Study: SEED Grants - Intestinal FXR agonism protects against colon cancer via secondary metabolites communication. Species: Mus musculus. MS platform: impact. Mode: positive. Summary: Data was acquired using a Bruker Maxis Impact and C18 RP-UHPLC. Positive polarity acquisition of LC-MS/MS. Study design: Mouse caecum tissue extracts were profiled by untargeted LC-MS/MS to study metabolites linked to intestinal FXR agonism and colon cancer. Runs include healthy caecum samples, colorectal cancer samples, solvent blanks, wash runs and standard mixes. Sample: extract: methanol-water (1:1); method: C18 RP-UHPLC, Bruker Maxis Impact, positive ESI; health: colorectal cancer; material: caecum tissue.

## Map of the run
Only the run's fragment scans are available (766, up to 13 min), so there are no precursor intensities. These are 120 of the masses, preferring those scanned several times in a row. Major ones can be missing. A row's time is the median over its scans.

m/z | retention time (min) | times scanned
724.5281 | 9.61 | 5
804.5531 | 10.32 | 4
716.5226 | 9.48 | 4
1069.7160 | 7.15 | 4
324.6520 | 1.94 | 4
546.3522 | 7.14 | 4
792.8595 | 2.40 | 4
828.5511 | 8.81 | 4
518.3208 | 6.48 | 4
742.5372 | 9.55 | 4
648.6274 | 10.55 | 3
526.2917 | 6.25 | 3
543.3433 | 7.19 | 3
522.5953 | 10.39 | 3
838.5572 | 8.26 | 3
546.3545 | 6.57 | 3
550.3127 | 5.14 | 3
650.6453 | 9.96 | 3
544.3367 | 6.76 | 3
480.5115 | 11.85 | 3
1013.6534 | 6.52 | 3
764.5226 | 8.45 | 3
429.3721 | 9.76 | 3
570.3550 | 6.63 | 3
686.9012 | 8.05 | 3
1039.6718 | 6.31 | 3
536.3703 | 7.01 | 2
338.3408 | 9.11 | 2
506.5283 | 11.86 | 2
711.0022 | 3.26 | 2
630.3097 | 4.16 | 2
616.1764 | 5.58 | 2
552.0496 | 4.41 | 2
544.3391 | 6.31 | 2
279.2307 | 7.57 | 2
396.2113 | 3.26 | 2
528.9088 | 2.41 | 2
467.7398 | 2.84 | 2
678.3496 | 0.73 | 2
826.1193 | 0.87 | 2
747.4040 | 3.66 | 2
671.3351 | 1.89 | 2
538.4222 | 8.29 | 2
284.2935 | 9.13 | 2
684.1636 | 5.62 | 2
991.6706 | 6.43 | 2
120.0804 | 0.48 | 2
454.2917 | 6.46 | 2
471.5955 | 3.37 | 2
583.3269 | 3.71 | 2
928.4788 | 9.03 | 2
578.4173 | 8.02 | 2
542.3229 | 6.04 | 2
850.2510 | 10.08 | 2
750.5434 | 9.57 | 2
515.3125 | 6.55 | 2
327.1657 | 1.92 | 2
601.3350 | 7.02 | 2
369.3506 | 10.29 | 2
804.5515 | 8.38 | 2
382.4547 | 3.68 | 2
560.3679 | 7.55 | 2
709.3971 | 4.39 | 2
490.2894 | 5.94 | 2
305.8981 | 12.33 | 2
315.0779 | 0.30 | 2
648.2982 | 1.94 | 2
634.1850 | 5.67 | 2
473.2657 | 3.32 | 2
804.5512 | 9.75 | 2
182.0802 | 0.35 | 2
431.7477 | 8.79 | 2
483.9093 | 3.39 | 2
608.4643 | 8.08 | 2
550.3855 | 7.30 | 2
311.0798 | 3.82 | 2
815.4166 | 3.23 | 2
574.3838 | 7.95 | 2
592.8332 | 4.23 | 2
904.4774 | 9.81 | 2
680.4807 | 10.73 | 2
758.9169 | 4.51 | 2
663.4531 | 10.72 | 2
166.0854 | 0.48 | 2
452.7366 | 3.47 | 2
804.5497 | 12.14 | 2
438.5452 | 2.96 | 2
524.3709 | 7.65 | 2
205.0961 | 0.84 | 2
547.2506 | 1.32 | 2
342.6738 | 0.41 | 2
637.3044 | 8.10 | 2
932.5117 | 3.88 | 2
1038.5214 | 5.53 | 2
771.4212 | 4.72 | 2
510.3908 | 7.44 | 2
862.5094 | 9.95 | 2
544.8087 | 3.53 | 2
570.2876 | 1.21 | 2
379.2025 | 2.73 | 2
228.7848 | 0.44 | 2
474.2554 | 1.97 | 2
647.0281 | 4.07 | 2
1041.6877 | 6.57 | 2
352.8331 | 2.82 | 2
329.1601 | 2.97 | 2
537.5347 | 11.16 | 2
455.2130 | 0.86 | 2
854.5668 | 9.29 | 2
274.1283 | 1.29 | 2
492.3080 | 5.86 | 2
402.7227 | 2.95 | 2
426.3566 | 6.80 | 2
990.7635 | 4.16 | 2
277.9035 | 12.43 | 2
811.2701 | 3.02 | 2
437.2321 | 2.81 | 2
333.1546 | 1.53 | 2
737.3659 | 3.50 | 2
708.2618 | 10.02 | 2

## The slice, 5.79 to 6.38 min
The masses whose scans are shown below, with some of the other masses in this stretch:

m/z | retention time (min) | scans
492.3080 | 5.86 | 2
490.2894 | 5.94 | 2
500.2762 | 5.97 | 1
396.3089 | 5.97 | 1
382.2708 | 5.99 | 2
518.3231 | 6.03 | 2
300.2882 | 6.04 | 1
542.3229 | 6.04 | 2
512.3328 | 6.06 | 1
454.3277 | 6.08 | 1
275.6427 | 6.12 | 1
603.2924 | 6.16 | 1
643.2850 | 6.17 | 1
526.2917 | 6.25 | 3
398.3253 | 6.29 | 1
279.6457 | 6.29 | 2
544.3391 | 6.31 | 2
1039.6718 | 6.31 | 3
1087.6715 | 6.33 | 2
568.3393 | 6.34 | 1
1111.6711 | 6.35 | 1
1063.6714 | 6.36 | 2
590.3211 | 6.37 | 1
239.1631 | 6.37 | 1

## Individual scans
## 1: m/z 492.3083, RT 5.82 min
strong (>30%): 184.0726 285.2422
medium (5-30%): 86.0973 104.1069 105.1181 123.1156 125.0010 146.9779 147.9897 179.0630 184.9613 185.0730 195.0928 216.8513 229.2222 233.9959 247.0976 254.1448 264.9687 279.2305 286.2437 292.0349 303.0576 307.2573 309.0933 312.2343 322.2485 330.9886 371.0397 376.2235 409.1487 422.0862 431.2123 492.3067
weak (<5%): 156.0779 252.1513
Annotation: Probably LPC 16:2, C24H46NO7P, as [M+H]+. A better scan would help confirm this.
Annotated peaks: 492.3067 C24H47NO7P+ (precursor) | 376.2235 C18H35NO5P+ | 322.2485 C16H37NO3P+ | 285.2422 C17H33O3+ | 279.2305 C18H31O2+ | 184.0726 C5H15NO4P+ | 156.0779 C4H15NO3P+ | 123.1156 C9H15+ | 104.1069 C5H14NO+ | 86.0973 C5H12N+

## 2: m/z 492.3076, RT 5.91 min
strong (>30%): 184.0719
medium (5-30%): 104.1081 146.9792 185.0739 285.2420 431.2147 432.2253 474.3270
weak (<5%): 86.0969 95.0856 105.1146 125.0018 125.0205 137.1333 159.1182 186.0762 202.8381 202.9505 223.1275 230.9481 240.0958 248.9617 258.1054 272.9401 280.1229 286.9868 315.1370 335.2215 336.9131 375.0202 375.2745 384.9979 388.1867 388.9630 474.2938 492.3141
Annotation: Probably LPC 16:2, C24H46NO7P, as [M+H]+.
Annotated peaks: 474.2938 C24H45NO6P+ | 285.2420 C17H33O3+ | 184.0719 C5H15NO4P+

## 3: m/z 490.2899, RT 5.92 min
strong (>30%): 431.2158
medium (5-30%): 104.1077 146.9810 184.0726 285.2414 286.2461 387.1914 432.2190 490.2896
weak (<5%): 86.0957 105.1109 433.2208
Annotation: C22H46NO7P, [M+Na]+: LPC 14:0 or an isomer (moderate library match).
Annotated peaks: 490.2896 C22H46NNaO7P+ (precursor) | 431.2158 C19H37NaO7P+ | 387.1914 C17H33NaO6P+ | 285.2414 C17H33O3+ | 146.9810 C2H5NaO4P+ | 104.1077 C5H14NO+ | 86.0957 C5H12N+

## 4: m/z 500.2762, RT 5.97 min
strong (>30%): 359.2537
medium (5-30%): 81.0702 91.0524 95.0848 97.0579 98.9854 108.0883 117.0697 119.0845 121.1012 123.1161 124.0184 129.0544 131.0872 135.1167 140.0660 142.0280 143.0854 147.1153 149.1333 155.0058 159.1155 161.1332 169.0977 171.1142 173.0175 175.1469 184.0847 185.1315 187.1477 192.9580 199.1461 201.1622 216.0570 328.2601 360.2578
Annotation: LPE 20:5, C25H42NO7P, [M+H]+; lysophosphatidylethanolamine by its class-specific fragments. The chain is known only by its carbons and double bonds.
Annotated peaks: 201.1622 C15H21+ | 199.1461 C15H19+ | 187.1477 C14H19+ | 185.1315 C14H17+ | 175.1469 C13H19+ | 169.0977 C6H18O3P+ | 161.1332 C12H17+ | 159.1155 C12H15+ | 147.1153 C11H15+ | 143.0854 C11H11+ | 135.1167 C10H15+ | 129.0544 C6H9O3+ | 123.1161 C9H15+ | 121.1012 C9H13+ | 119.0845 C9H11+ | 117.0697 C9H9+ | 95.0848 C7H11+ | 81.0702 C6H9+

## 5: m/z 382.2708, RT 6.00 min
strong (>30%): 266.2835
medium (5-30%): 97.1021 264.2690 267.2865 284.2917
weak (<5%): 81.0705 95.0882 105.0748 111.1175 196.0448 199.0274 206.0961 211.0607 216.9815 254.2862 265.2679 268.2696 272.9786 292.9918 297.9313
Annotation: The ion is C18H41NO5P+.

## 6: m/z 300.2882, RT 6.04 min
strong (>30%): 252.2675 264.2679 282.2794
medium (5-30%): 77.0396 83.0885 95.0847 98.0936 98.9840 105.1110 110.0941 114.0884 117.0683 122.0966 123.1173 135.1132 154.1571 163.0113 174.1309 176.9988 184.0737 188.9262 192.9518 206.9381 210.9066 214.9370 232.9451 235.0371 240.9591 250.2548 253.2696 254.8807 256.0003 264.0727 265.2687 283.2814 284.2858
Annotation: The ion is C18H38NO2+.
Annotated peaks: 282.2794 C18H36NO+ | 264.2679 C18H34N+ | 252.2675 C17H34N+ | 123.1173 C9H15+ | 122.0966 C8H12N+ | 95.0847 C7H11+

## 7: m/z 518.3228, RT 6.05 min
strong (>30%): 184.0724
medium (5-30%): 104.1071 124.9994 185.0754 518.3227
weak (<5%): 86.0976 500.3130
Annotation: lysophosphatidylcholine; LPC 18:3; C26H48NO7P; [M+H]+.
Annotated peaks: 518.3227 C26H49NO7P+ (precursor) | 184.0724 C5H15NO4P+ | 124.9994 C2H6O4P+ | 104.1071 C5H14NO+

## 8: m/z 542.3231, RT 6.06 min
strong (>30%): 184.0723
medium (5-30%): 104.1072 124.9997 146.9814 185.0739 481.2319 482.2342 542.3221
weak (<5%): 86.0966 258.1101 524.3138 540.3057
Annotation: Probably LPC 20:5, C28H48NO7P, as [M+H]+.
Annotated peaks: 542.3221 C28H49NO7P+ (precursor) | 184.0723 C5H15NO4P+ | 124.9997 C2H6O4P+ | 104.1072 C5H14NO+ | 86.0966 C5H12N+

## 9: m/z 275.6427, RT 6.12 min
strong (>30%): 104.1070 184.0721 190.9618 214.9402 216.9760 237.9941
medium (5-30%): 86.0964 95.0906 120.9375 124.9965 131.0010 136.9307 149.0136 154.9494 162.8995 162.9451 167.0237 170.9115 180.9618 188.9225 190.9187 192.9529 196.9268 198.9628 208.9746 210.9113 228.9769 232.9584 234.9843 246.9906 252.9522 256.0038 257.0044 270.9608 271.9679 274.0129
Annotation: Not annotated.

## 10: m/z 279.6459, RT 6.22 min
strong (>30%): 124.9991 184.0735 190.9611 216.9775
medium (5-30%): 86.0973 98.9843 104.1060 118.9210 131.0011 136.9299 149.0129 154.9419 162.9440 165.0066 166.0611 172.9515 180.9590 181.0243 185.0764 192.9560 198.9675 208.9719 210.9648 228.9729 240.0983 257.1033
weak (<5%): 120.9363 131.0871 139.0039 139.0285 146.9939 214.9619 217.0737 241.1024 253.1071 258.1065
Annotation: No annotation.

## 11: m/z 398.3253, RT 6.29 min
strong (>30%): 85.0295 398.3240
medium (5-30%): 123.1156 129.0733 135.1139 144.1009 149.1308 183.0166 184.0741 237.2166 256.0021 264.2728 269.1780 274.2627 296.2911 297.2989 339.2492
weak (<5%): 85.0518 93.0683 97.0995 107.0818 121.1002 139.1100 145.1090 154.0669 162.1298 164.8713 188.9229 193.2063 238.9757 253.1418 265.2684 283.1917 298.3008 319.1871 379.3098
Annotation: [M+H]+ of CAR 16:1, C23H43NO4 (rule-based lipid annotation). The chain is known only by its carbons and double bonds.
Annotated peaks: 398.3240 C23H44NO4+ (precursor) | 283.1917 C16H27O4+ | 274.2627 C20H34+• | 144.1009 C7H14NO2+ | 123.1156 C9H15+ | 121.1002 C9H13+

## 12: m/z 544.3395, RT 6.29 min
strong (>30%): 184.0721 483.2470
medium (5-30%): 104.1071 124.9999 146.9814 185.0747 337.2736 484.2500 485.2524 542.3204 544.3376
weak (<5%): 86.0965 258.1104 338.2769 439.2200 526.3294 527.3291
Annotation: Probably LPC 20:4, C28H50NO7P, as [M+H]+.

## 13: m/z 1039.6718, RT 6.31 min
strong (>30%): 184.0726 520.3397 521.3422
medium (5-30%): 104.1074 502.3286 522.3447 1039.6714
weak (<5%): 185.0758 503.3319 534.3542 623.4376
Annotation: Best ion formula, uncertain: C52H101N2O14P2+. Some main peaks are unassigned, so the spectrum may be mixed.

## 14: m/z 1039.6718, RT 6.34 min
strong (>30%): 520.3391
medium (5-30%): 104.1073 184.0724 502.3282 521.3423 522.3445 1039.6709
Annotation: Best ion formula, uncertain: C52H101N2O14P2+. Some main peaks are unassigned, so the spectrum may be mixed.

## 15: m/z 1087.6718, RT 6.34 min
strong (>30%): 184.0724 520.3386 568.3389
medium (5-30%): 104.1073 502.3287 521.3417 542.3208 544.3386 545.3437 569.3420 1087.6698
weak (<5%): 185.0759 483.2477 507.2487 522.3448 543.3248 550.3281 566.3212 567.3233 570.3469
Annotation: Elutes with scan 12, and together they fit one molecule, C28H50NO7P, as [M+H]+ there and [2M+H]+ here. That would make the ion C56H101N2O14P2+.

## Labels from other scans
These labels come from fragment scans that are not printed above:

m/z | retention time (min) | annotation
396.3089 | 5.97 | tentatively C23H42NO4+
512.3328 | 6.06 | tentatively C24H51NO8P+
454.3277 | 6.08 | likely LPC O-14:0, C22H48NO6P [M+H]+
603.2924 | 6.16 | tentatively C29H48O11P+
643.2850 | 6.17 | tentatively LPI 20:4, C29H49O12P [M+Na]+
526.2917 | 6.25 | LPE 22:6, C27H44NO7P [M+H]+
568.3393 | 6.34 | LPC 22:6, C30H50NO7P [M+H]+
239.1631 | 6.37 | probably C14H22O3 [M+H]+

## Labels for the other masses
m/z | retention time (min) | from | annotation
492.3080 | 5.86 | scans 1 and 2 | likely LPC 16:2, C24H46NO7P [M+H]+
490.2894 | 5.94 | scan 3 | tentatively LPC 14:0 or an isomer, C22H46NO7P [M+Na]+
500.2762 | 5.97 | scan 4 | LPE 20:5, C25H42NO7P [M+H]+
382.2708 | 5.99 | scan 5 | probably C18H41NO5P+
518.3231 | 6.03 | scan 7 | LPC 18:3, C26H48NO7P [M+H]+
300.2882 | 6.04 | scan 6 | C18H38NO2+
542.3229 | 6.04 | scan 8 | likely LPC 20:5, C28H48NO7P [M+H]+
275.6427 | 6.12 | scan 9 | unlabelled
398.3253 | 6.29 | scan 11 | CAR 16:1, C23H43NO4 [M+H]+
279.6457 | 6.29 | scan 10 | unlabelled
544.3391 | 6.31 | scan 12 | likely LPC 20:4, C28H50NO7P [M+H]+
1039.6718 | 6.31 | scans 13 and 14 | tentatively C52H101N2O14P2+ (the spectrum may be mixed)
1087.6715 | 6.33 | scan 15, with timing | probably [2M+H]+ of the molecule that gives 544.3391 (likely LPC 20:4)
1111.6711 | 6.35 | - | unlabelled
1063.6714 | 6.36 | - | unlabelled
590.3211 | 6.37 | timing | probably [M+Na]+ of the molecule that gives 568.3393 (LPC 22:6)

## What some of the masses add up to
- At 6.31 min, 2 masses probably come from one molecule, likely LPC 20:4 (C28H50NO7P): 544.3391 [M+H]+ and 1087.6715 [2M+H]+.
- At 6.34 min, 2 masses probably come from one molecule, LPC 22:6 (C30H50NO7P): 568.3393 [M+H]+ and 590.3211 [M+Na]+.